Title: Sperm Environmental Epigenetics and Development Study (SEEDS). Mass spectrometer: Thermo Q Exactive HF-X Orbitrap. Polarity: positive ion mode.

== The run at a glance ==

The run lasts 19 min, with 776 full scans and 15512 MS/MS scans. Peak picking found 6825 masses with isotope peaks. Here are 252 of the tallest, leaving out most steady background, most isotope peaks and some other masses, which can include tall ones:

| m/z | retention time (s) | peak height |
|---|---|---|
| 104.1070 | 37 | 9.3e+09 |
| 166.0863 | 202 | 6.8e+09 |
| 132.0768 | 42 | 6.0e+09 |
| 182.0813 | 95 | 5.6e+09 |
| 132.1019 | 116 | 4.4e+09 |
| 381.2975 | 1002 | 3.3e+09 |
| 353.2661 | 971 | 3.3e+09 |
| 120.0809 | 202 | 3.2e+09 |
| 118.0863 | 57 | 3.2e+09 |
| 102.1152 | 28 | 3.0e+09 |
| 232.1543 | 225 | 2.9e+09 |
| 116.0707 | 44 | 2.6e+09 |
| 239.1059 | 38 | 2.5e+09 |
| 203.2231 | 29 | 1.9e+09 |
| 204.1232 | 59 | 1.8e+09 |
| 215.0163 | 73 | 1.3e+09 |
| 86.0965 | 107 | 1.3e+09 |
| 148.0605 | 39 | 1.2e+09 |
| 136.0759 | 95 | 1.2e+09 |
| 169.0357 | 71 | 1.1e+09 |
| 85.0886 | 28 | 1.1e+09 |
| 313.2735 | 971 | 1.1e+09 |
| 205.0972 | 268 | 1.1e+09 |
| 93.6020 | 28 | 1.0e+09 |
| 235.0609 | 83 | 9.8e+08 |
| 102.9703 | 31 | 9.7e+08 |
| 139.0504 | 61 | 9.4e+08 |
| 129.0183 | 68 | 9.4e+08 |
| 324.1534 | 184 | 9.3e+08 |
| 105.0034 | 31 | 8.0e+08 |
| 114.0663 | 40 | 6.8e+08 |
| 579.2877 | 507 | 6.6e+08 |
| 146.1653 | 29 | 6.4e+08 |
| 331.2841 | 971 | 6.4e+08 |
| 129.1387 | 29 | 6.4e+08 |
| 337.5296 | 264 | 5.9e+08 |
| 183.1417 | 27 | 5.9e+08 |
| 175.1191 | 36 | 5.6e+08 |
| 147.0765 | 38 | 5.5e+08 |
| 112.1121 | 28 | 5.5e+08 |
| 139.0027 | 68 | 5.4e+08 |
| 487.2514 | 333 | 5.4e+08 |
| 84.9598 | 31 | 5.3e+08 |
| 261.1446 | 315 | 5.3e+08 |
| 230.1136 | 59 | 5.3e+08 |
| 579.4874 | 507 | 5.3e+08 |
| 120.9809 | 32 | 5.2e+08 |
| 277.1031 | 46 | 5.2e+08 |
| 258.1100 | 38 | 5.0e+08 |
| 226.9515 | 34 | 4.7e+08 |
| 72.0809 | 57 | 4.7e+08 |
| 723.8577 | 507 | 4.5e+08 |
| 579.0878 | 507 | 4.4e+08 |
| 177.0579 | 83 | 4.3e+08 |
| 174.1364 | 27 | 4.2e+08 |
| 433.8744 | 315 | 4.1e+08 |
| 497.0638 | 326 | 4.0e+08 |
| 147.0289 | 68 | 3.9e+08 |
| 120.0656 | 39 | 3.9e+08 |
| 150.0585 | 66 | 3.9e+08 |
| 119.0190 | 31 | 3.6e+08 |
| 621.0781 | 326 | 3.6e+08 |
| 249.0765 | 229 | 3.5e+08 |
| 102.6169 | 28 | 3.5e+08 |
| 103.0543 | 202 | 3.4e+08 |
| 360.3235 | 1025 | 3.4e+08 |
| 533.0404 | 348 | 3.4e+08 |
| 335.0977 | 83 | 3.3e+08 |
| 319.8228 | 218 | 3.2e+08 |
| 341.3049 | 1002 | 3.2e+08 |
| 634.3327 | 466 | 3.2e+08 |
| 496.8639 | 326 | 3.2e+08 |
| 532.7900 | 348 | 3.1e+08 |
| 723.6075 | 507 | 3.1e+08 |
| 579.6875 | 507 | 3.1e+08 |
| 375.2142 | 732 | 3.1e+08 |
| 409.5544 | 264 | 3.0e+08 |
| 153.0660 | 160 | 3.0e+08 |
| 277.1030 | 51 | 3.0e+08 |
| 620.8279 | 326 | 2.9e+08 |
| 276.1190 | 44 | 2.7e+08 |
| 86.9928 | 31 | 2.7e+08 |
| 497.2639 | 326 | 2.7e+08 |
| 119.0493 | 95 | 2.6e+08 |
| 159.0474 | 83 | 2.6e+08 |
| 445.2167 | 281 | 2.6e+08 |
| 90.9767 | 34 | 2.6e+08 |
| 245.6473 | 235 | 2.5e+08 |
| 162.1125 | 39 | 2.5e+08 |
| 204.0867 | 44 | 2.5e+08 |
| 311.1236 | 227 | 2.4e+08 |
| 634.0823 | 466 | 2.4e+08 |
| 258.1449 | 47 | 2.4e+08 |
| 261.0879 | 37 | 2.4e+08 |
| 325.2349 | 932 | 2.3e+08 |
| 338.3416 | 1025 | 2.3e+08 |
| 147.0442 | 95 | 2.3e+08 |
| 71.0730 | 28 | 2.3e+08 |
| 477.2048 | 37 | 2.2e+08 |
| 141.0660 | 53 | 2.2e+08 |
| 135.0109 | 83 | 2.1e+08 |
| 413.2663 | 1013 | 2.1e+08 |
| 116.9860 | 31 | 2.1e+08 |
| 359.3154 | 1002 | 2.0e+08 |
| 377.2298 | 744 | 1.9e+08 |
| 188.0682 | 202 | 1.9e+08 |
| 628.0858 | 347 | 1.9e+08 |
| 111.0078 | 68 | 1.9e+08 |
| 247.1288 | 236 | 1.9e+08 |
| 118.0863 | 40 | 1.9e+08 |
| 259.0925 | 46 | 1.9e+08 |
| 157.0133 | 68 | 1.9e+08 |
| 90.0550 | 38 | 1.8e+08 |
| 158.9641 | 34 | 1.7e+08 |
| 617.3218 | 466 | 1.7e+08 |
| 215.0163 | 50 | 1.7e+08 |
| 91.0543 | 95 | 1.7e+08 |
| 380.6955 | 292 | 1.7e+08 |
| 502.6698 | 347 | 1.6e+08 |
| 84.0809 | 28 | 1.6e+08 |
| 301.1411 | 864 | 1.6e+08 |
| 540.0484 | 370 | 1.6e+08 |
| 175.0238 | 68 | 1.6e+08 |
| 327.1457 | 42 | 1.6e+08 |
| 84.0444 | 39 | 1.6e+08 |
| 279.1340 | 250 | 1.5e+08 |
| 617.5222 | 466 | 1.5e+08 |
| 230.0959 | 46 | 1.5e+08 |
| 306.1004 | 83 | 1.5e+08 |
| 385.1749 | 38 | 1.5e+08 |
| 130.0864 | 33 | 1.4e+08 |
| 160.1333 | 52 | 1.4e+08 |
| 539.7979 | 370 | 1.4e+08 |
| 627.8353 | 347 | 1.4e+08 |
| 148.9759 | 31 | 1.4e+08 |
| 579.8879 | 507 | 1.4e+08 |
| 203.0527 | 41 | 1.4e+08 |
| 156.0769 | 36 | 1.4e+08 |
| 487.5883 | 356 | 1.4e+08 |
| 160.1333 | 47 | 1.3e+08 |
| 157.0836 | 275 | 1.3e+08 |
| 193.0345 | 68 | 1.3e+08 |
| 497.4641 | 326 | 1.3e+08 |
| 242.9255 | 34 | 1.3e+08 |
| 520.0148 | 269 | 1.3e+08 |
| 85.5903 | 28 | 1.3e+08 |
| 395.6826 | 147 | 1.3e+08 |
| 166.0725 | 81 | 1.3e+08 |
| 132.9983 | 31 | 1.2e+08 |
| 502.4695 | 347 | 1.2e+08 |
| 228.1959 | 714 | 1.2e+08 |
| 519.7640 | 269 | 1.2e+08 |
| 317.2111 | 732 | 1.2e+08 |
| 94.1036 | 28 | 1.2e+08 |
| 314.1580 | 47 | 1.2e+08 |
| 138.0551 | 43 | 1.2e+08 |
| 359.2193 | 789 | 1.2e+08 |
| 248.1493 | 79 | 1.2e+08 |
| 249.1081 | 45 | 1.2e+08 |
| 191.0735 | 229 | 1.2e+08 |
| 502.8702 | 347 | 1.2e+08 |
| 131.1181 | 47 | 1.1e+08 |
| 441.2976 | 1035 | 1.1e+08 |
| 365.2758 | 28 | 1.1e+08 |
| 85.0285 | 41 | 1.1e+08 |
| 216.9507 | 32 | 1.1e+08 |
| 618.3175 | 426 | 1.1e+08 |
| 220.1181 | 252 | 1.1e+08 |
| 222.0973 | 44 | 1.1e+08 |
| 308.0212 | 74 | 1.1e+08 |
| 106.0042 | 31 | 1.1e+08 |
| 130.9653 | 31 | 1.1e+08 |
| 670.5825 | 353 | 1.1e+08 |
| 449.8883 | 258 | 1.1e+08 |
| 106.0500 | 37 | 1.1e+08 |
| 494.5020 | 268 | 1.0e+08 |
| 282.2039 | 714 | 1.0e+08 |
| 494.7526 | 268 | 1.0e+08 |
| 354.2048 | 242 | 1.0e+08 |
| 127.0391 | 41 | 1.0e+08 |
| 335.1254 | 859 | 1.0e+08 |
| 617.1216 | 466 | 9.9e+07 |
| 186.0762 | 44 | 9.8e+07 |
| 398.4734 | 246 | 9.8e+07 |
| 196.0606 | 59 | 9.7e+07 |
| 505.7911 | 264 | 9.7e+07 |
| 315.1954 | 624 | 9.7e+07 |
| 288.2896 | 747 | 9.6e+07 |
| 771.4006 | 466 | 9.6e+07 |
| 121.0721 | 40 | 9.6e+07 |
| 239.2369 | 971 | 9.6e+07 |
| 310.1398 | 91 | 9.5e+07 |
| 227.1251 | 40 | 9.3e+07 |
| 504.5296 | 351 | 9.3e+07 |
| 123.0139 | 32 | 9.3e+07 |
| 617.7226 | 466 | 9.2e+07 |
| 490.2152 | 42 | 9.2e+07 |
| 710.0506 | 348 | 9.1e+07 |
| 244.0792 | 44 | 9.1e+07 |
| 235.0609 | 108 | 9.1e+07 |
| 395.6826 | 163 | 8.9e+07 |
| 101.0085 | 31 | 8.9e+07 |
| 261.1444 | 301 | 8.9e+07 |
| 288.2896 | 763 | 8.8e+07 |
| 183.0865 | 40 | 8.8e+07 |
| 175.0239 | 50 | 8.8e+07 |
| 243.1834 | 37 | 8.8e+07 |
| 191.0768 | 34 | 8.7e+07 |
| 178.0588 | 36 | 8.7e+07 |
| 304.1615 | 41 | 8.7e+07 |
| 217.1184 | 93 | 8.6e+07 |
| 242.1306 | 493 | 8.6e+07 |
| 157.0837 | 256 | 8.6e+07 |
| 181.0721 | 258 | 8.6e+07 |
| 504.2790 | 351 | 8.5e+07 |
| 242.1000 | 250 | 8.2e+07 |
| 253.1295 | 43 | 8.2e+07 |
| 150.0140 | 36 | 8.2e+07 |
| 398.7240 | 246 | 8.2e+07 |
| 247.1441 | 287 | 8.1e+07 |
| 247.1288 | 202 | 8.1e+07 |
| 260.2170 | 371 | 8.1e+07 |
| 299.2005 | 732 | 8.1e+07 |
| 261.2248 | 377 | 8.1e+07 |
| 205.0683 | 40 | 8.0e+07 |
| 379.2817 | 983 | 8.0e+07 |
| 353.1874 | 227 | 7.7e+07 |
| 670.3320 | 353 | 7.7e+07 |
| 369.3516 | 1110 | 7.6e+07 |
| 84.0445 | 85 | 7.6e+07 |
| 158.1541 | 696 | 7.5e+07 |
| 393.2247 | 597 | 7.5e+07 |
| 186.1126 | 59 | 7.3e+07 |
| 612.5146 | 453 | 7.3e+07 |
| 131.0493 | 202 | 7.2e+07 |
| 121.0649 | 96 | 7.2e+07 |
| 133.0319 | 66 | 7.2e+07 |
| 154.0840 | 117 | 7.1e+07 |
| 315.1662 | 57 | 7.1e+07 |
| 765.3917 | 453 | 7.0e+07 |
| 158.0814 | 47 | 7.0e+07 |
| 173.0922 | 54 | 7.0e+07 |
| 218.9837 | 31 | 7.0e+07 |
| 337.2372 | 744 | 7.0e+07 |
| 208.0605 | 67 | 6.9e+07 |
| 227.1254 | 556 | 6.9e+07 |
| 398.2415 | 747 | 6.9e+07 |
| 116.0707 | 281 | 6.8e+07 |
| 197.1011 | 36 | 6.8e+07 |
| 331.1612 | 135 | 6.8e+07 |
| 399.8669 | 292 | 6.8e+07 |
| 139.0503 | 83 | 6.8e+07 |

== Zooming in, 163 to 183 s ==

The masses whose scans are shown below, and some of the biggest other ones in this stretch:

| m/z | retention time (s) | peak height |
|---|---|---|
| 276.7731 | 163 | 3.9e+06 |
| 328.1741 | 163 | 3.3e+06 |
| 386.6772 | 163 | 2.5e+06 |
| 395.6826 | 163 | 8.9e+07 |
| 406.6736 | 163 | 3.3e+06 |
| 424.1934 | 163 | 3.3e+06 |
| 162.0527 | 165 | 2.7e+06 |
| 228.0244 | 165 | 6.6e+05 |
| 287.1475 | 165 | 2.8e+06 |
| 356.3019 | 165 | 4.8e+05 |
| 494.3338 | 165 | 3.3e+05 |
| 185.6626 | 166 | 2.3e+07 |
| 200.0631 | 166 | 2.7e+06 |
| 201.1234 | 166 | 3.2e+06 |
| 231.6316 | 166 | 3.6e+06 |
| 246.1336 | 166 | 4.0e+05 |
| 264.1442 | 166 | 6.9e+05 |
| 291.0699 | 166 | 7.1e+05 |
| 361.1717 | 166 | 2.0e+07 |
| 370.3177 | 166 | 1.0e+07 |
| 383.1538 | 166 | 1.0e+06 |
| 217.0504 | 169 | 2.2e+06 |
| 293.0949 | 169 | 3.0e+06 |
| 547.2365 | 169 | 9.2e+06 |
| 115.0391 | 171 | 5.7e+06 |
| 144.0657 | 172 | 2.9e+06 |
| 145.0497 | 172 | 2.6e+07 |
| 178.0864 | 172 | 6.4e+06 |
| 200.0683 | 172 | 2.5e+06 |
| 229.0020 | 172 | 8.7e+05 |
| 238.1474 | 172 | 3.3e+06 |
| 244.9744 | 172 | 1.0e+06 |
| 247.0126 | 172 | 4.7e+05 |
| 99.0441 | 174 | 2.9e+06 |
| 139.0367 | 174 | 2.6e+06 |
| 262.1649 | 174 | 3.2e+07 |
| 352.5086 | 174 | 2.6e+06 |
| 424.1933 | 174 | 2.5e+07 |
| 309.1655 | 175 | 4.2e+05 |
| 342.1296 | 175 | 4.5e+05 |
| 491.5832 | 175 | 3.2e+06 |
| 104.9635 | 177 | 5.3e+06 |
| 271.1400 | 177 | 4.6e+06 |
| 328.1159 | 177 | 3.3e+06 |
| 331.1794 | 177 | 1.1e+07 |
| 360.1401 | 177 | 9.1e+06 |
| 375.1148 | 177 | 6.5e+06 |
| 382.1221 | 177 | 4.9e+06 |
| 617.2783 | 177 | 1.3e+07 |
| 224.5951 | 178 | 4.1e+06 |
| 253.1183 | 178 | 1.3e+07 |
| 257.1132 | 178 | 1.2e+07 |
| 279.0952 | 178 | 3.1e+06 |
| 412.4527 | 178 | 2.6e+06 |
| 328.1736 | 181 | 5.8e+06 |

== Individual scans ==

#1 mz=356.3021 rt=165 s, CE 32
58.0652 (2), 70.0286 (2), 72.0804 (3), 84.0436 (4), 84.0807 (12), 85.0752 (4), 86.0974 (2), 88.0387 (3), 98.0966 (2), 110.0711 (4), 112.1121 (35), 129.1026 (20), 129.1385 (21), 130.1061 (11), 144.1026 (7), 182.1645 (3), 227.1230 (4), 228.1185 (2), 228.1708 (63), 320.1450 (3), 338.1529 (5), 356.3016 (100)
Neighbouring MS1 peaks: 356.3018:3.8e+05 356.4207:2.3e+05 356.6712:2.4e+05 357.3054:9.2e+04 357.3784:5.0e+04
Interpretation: Small ions: 129.1385 C7H17N2+, 129.1026 C6H13N2O+, 112.1121 C7H14N+, 110.0711 C5H8N3+, 84.0807 C5H10N+, 72.0804 C4H10N+. Ranked ion formulas (unconfirmed): C18H38N5O2+, score 0.32. The spectrum may be mixed.

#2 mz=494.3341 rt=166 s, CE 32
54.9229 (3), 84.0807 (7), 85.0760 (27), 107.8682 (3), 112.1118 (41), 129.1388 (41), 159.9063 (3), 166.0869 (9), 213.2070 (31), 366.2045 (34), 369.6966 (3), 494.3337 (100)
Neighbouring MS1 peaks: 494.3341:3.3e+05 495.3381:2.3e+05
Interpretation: Small ions: 166.0869 C9H12NO2+, 129.1388 C7H17N2+, 112.1118 C7H14N+, 85.0760 C4H9N2+, 84.0807 C5H10N+.

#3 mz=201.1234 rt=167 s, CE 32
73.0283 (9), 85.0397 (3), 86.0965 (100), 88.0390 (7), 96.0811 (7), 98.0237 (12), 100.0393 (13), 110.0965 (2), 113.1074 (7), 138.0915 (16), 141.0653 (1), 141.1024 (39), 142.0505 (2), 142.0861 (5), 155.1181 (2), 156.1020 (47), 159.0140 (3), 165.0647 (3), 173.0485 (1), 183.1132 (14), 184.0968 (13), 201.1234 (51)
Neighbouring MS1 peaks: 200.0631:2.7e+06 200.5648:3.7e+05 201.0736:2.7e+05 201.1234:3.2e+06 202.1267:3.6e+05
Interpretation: Tentative composition C9H17N2O3+.
Peak formulas, by exact mass: 73.0283 = C3H5O2+ loss of C6H12N2O; 86.0965 = C5H12N+ loss of C4H5NO3; 88.0390 = C3H6NO2+ loss of C6H11NO; 96.0811 = C6H10N+ loss of C3H7NO3; 98.0237 = C4H4NO2+ loss of C5H13NO; 100.0393 = C4H6NO2+ loss of C5H11NO; 113.1074 = C6H13N2+ loss of C3H4O3; 138.0915 = C8H12NO+ loss of CH5NO2; 141.1024 = C7H13N2O+ loss of C2H4O2; 142.0861 = C7H12NO2+ loss of C2H5NO; 156.1020 = C8H14NO2+ loss of CH3NO; 183.1132 = C9H15N2O2+ loss of H2O; 184.0968 = C9H14NO3+ loss of NH3; 201.1234 = C9H17N2O3+ (precursor)

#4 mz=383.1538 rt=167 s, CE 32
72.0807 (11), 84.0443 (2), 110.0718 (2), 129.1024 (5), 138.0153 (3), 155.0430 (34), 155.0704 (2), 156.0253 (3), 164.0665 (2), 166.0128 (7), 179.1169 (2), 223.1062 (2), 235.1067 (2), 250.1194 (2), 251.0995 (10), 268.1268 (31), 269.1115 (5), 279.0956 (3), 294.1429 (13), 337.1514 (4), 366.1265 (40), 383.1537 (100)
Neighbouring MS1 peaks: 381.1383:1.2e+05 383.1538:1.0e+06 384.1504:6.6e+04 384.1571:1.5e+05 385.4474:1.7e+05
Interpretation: Likely formula C14H24N4O7 ([M+Na]+, ion C14H24N4NaO7+).
Peak formulas, by exact mass: 72.0807 = C4H10N+; 84.0443 = C4H6NO+; 110.0718 = C5H8N3+; 129.1024 = C6H13N2O+; 155.0430 = C4H8N2NaO3+; 155.0704 = C8H11O3+; 164.0665 = C4H10N3O4+; 166.0128 = C7H4NO4+; 223.1062 = C9H16N2NaO3+ loss of C5H8N2O4; 250.1194 = C12H16N3O3+; 251.0995 = C7H15N4O6+ loss of C7H9NaO; 268.1268 = C10H19N3NaO4+ loss of C4H5NO3; 269.1115 = C10H18N2NaO5+ loss of C4H6N2O2; 279.0956 = C11H16N2NaO5+ loss of C3H8N2O2; 294.1429 = C12H21N3NaO4+ loss of C2H3NO3; 366.1265 = C14H21N3NaO7+ loss of NH3; 383.1537 = C14H24N4NaO7+ (precursor)

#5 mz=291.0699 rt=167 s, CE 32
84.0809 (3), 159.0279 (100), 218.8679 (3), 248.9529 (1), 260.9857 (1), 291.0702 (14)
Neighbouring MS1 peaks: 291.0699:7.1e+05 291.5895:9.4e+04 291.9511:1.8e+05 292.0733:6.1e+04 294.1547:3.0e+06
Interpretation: Ion formula C10H12N4NaO5+; adduct and structure open. This ion alone may not settle the call.
Peak formulas, by exact mass: 159.0279 = C5H4N4NaO+ loss of C5H8O4; 291.0702 = C10H12N4NaO5+ (precursor)

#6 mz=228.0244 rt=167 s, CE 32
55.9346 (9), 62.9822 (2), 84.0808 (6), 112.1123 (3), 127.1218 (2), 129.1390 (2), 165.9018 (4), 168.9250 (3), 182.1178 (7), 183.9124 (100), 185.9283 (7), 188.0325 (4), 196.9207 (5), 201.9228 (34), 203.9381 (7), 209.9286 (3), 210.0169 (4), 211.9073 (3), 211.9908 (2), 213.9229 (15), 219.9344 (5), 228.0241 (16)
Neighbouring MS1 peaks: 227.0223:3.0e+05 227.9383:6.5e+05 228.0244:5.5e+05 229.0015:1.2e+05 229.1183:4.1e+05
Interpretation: Reads as inorganic or metal-containing ion. The spectrum may be mixed.

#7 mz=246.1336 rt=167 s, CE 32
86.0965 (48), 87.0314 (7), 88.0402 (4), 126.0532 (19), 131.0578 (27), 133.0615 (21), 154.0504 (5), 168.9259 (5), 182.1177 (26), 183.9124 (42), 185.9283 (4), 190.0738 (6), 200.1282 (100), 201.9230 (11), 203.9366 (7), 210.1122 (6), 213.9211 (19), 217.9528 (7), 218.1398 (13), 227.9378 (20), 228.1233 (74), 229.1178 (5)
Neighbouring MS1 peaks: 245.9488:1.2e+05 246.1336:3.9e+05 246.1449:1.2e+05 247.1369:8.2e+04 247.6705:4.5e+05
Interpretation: Neutral losses: H2O to 228.1233, CH2O2 to 200.1282. Ranked ion formulas (unconfirmed): C11H20NO5+, score 0.94. If right, neutral C11H19NO5, [M+H]+. Under C11H20NO5+: assigned ions: 228.1233 C11H18NO4+, 218.1398 C10H20NO4+, 210.1122 C11H16NO3+, 200.1282 C10H18NO3+, 182.1177 C10H16NO2+, 88.0402 C3H6NO2+, 86.0965 C5H12N+. The spectrum may be mixed.

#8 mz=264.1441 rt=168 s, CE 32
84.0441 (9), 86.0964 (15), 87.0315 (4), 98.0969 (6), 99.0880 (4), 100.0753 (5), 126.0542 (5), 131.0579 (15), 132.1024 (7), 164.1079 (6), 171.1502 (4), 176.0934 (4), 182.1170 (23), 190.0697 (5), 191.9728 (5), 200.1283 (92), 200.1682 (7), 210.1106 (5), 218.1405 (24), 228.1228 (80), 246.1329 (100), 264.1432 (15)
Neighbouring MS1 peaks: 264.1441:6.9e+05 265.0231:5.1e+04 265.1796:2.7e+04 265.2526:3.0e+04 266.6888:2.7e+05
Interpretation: Likely formula C11H21NO6 ([M+H]+, ion C11H22NO6+). Likely class: Carboxylic acids and derivatives.
Peak formulas, by exact mass: 84.0441 = C4H6NO+ loss of C7H16O5; 86.0964 = C5H12N+ loss of C6H10O6; 98.0969 = C6H12N+ loss of C5H10O6; 100.0753 = C5H10NO+ loss of C6H12O5; 126.0542 = C6H8NO2+; 132.1024 = C6H14NO2+ loss of C5H8O4; 164.1079 = C10H14NO+; 182.1170 = C10H16NO2+; 200.1283 = C10H18NO3+ loss of CH2O2 + H2O; 228.1228 = C11H18NO4+ loss of 2 H2O; 246.1329 = C11H20NO5+ loss of H2O; 264.1432 = C11H22NO6+ (precursor)
Candidates for C11H21NO6 [M+H]+, with the chance of each: CC(C)CC(NCC(=O)C(O)C(O)CO)C(=O)O 0.19; CC(C)CC(NCC1(O)OCC(O)C1O)C(=O)O (in silico) 0.06; not listed 0.75

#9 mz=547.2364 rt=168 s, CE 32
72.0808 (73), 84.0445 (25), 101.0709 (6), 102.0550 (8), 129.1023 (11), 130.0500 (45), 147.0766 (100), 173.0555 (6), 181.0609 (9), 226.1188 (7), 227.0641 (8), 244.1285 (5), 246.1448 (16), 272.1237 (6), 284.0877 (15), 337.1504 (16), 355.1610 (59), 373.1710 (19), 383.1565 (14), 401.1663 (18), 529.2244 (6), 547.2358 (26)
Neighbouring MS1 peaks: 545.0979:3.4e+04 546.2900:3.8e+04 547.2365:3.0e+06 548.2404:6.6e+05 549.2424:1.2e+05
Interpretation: Likely formula C21H34N6O11 ([M+H]+, ion C21H35N6O11+). Likely class: Polypeptides.
Peak formulas, by exact mass: 72.0808 = C4H10N+; 84.0445 = C4H6NO+; 101.0709 = C4H9N2O+; 102.0550 = C4H8NO2+; 129.1023 = C6H13N2O+; 130.0500 = C5H8NO3+; 147.0766 = C5H11N2O3+; 173.0555 = C6H9N2O4+; 181.0609 = C8H9N2O3+; 226.1188 = C10H16N3O3+; 244.1285 = C10H18N3O4+; 246.1448 = C10H20N3O4+; 272.1237 = C11H18N3O5+; 284.0877 = C11H14N3O6+; 401.1663 = C16H25N4O8+ loss of C5H10N2O3; 529.2244 = C21H33N6O10+ loss of H2O; 547.2358 = C21H35N6O11+ (precursor)
Candidates for C21H34N6O11 [M+H]+, with the chance of each: CC(C)C(NC(=O)CNC(=O)C(CC(=O)O)NC(=O)C(N)CCC(=O)O)C(=O)NC(CCC(N)=O)C(=O)O (in silico) 0.13; not listed 0.87

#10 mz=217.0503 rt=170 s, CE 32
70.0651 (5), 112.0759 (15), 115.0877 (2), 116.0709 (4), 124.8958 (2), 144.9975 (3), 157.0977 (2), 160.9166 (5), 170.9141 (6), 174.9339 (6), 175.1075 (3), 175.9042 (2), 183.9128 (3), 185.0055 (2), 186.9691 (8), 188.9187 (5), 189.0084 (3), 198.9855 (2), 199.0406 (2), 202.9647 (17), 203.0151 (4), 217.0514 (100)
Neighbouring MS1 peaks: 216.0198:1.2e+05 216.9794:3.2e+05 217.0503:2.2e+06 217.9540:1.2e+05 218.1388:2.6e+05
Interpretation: Neutral losses: H2O to 199.0406. Small ions: 112.0759 C6H10NO+, 70.0651 C4H8N+.

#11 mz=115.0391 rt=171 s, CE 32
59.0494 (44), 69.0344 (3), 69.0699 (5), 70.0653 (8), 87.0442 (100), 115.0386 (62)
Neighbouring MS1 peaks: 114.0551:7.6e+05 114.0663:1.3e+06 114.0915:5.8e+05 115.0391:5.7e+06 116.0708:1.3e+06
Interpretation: Ion formula C5H7O3+; adduct and structure open.
Peak formulas, by exact mass: 59.0494 = C3H7O+ loss of C2O2; 87.0442 = C4H7O2+ loss of CO; 115.0386 = C5H7O3+ (precursor)

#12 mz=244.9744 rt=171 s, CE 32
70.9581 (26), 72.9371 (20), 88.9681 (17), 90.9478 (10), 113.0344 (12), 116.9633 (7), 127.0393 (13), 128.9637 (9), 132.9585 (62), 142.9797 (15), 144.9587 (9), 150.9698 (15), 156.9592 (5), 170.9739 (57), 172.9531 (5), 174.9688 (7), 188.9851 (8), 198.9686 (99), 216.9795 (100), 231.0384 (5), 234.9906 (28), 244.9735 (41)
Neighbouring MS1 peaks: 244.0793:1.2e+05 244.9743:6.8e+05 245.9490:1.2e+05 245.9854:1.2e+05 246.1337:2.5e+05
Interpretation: Reads as inorganic or metal-containing ion.

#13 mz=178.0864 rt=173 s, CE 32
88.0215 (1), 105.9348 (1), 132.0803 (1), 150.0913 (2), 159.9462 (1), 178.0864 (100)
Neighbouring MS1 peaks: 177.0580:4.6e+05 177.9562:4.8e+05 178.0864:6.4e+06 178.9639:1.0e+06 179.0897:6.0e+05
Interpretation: Ion formula C10H12NO2+; adduct and structure open.
Peak formulas, by exact mass: 132.0803 = C9H10N+ loss of CH2O2; 150.0913 = C9H12NO+ loss of CO; 178.0864 = C10H12NO2+ (precursor)

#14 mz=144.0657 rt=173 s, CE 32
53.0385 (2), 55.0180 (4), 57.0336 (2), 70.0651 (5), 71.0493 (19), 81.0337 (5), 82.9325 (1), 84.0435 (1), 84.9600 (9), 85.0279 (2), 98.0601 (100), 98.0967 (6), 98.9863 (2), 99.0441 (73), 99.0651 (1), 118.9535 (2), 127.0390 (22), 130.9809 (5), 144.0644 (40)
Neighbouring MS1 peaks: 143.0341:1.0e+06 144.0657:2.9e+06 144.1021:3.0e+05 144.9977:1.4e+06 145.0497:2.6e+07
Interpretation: Ion formula C6H10NO3+; adduct and structure open.
Peak formulas, by exact mass: 55.0180 = C3H3O+ loss of C3H7NO2; 71.0493 = C4H7O+ loss of C2H3NO2; 81.0337 = C5H5O+ loss of CH5NO2; 99.0441 = C5H7O2+ loss of CH3NO; 127.0390 = C6H7O3+ loss of NH3; 144.0644 = C6H10NO3+ (precursor)

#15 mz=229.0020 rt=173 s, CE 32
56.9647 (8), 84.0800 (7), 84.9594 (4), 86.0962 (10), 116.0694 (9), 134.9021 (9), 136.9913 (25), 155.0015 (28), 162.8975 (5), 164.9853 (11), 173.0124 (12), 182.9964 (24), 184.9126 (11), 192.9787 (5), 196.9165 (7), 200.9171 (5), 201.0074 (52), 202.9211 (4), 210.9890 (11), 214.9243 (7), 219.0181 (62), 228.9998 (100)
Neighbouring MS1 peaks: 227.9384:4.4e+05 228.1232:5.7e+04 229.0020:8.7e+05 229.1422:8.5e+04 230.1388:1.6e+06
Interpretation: Reads as inorganic or metal-containing ion. This scan alone may not settle the call.

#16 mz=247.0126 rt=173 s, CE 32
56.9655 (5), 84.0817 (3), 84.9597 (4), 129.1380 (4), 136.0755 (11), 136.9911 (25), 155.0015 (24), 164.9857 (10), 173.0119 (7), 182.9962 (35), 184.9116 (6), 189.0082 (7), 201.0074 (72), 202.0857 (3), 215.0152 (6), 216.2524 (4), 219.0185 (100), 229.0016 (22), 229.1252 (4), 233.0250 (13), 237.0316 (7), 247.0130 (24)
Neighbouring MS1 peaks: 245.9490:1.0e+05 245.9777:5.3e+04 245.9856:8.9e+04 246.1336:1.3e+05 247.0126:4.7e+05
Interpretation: Neutral losses: H2O to 229.0016, CO to 219.0185, CH2O2 to 201.0074, CH2O2 + H2O to 182.9962.

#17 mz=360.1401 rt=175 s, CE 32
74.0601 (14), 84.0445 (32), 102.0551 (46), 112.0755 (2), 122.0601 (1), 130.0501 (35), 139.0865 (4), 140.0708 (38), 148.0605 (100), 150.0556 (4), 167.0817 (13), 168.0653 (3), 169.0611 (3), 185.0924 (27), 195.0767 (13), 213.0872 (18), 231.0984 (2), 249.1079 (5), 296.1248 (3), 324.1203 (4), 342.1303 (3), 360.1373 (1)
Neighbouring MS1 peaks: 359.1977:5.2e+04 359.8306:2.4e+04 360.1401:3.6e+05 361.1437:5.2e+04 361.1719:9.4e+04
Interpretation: Likely formula C14H21N3O8 ([M+H]+, ion C14H22N3O8+).
Peak formulas, by exact mass: 74.0601 = C3H8NO+; 84.0445 = C4H6NO+; 102.0551 = C4H8NO2+; 130.0501 = C5H8NO3+; 139.0865 = C7H11N2O+; 140.0708 = C7H10NO2+; 148.0605 = C5H10NO4+; 150.0556 = C8H8NO2+; 167.0817 = C8H11N2O2+ loss of C6H11NO6; 185.0924 = C8H13N2O3+ loss of C6H9NO5; 195.0767 = C9H11N2O3+ loss of C5H11NO5; 213.0872 = C9H13N2O4+ loss of C5H9NO4; 249.1079 = C9H17N2O6+ loss of C5H5NO2; 324.1203 = C14H18N3O6+ loss of 2 H2O; 360.1373 = C14H22N3O8+ (precursor)
Candidates, with the chance of each: CC(O)C(NC(=O)C1CCC(=O)N1)C(=O)NC(CCC(=O)O)C(=O)O as [M+H]+ (in silico) 0.16; Glu-Thr-Glu, CC(O)C(NC(=O)C(N)CCC(=O)O)C(=O)NC(CCC(=O)O)C(=O)O as [M+H-H2O]+ 0.06; not listed 0.78

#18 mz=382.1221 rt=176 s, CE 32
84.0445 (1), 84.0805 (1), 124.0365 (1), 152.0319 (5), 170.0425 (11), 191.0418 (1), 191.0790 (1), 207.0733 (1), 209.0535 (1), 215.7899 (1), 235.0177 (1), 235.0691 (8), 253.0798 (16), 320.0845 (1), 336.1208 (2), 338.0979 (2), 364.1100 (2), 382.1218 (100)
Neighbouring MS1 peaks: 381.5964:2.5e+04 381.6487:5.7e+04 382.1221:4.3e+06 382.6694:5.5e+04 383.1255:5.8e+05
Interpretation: Elutes with scan 17, and the two masses fit one molecule, C14H21N3O8, as [M+H]+ there and [M+Na]+ here. The ion is then C14H21N3NaO8+.
Peak formulas, by exact mass: 84.0445 = C4H6NO+; 84.0805 = C5H10N+; 124.0365 = C4H7NNaO2+; 152.0319 = C5H7NNaO3+; 170.0425 = C5H9NNaO4+; 207.0733 = C8H12N2NaO3+ loss of C6H9NO5; 209.0535 = C7H10N2NaO4+ loss of C7H11NO4; 235.0691 = C9H12N2NaO4+ loss of C5H9NO4; 253.0798 = C9H14N2NaO5+ loss of C5H7NO3; 382.1218 = C14H21N3NaO8+ (precursor)
Candidates for C14H21N3O8 [M+Na]+, with the chance of each: CC(O)C(NC(=O)C1CCC(=O)N1)C(=O)NC(CCC(=O)O)C(=O)O (in silico) 0.15; CC=C(NC(=O)C(NC=O)C(C)O)C(=O)NC(CCC(=O)O)C(=O)O (in silico) 0.03; not listed 0.82

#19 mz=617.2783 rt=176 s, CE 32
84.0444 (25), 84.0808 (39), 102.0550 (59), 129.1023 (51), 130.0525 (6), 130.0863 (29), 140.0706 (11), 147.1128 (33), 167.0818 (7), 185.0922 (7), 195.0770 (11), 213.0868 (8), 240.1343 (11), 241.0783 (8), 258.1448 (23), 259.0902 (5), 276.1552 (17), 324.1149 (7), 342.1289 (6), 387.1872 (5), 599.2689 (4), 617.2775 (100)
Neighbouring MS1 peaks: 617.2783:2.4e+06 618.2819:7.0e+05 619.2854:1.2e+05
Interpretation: Likely formula C25H40N6O12 ([M+H]+, ion C25H41N6O12+).
Peak formulas, by exact mass: 84.0444 = C4H6NO+; 84.0808 = C5H10N+; 102.0550 = C4H8NO2+; 129.1023 = C6H13N2O+; 130.0863 = C6H12NO2+; 140.0706 = C7H10NO2+; 147.1128 = C6H15N2O2+; 167.0818 = C8H11N2O2+; 185.0922 = C8H13N2O3+; 195.0770 = C9H11N2O3+; 213.0868 = C9H13N2O4+; 240.1343 = C11H18N3O3+; 241.0783 = C5H13N4O7+; 258.1448 = C11H20N3O4+; 276.1552 = C11H22N3O5+; 324.1149 = C9H18N5O8+; 599.2689 = C25H39N6O11+ loss of H2O; 617.2775 = C25H41N6O12+ (precursor)
Candidates for C25H40N6O12 [M+H]+, with the chance of each: CC(O)C(NC(=O)C1CCC(=O)N1)C(=O)NC(CCC(=O)O)C(=O)NC(CCC(=O)O)C(=O)NC(CCCCN)C(=O)O (in silico) 0.21; not listed 0.79

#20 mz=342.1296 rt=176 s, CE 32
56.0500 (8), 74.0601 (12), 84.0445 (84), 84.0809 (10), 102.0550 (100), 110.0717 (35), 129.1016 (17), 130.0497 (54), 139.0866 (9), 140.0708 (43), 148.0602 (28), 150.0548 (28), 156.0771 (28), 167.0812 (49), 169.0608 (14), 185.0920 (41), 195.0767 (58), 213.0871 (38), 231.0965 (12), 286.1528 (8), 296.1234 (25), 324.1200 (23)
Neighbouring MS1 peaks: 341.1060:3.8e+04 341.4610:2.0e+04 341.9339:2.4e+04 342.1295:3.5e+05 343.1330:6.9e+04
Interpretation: Ion formula C14H20N3O7+; adduct and structure open.
Peak formulas, by exact mass: 56.0500 = C3H6N+; 74.0601 = C3H8NO+; 84.0445 = C4H6NO+; 84.0809 = C5H10N+; 102.0550 = C4H8NO2+; 110.0717 = C5H8N3+; 129.1016 = C6H13N2O+; 130.0497 = C5H8NO3+; 139.0866 = C7H11N2O+; 140.0708 = C7H10NO2+; 148.0602 = C5H10NO4+ loss of C9H10N2O3; 150.0548 = C8H8NO2+ loss of C6H12N2O5; 156.0771 = C6H10N3O2+ loss of C8H10O5; 167.0812 = C8H11N2O2+ loss of C6H9NO5; 169.0608 = C7H9N2O3+ loss of C7H11NO4; 185.0920 = C8H13N2O3+ loss of C6H7NO4; 195.0767 = C9H11N2O3+ loss of C5H9NO4; 213.0871 = C9H13N2O4+ loss of C5H7NO3; 296.1234 = C13H18N3O5+ loss of CH2O2; 324.1200 = C14H18N3O6+ loss of H2O

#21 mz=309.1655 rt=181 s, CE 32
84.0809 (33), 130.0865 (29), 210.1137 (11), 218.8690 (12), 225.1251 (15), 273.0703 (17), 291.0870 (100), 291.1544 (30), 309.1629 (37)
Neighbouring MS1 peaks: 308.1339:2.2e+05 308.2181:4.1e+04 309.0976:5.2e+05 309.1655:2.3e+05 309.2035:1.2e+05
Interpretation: Ion formula C12H25N2O7+; adduct and structure open. This scan alone may not settle the call. The spectrum may be mixed.

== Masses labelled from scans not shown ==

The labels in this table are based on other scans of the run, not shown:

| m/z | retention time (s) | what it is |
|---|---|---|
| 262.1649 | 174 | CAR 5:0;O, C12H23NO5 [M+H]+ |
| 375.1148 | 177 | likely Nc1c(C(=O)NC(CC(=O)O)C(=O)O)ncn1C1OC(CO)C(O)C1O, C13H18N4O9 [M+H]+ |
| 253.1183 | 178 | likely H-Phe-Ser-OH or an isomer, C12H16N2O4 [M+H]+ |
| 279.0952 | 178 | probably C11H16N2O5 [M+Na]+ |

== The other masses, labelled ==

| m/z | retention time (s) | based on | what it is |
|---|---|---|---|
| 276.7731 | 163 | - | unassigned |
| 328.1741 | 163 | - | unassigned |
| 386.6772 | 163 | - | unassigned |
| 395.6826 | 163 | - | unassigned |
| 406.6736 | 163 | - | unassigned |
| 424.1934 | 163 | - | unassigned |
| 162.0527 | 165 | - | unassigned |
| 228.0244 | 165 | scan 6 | probably an inorganic or metal-containing ion |
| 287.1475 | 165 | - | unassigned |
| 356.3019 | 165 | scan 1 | unassigned |
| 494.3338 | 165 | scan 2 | unassigned |
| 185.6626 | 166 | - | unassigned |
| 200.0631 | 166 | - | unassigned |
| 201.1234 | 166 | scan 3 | tentatively C9H17N2O3+ |
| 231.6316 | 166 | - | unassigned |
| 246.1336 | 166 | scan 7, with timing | probably [M+H-H2O]+ of the molecule that gives 264.1442 (C11H21NO6) |
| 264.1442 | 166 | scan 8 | probably C11H21NO6 [M+H]+ |
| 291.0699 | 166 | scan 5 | probably C10H12N4NaO5+ |
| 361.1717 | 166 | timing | probably [M+H]+ of the molecule that gives 383.1538 (C14H24N4O7) |
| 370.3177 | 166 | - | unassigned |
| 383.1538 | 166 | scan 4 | probably C14H24N4O7 [M+Na]+ |
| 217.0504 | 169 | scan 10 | unassigned |
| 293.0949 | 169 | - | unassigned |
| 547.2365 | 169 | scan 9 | probably C21H34N6O11 [M+H]+ |
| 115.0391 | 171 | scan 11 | C5H7O3+ |
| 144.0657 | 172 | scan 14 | C6H10NO3+ |
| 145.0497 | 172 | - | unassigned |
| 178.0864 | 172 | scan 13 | C10H12NO2+ |
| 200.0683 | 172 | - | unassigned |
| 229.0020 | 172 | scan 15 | probably an inorganic or metal-containing ion |
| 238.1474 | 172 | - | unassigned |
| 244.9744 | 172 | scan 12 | probably an inorganic or metal-containing ion |
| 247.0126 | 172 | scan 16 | unassigned |
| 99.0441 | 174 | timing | probably an in-source fragment of the molecule that gives 144.0657 (C6H10NO3+) |
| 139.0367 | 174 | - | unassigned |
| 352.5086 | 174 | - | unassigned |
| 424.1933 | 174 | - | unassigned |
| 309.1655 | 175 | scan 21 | probably C12H25N2O7+ (the spectrum may be mixed) |
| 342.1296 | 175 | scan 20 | C14H20N3O7+ |
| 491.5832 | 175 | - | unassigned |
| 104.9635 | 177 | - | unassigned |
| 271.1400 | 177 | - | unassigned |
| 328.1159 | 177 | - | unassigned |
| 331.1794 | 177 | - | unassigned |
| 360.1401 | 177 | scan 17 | probably C14H21N3O8 [M+H]+ |
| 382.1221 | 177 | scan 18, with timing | probably [M+Na]+ of the molecule that gives 360.1401 (C14H21N3O8) |
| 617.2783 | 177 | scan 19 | probably C25H40N6O12 [M+H]+ |
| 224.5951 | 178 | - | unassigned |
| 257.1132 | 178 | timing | probably [M+H]+ of the molecule that gives 279.0952 (C11H16N2O5) |
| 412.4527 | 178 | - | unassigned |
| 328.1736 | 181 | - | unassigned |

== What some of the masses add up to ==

- At 166 s, 2 masses probably come from one molecule, C14H24N4O7: 383.1538 [M+Na]+ and 361.1717 [M+H]+.
- At 166 s, 2 masses probably come from one molecule, C11H21NO6: 264.1442 [M+H]+ and 246.1336 [M+H-H2O]+.
- At 177 s, 2 masses probably come from one molecule, C14H21N3O8: 360.1401 [M+H]+ and 382.1221 [M+Na]+.
- At 178 s, 2 masses probably come from one molecule, C11H16N2O5: 279.0952 [M+Na]+ and 257.1132 [M+H]+.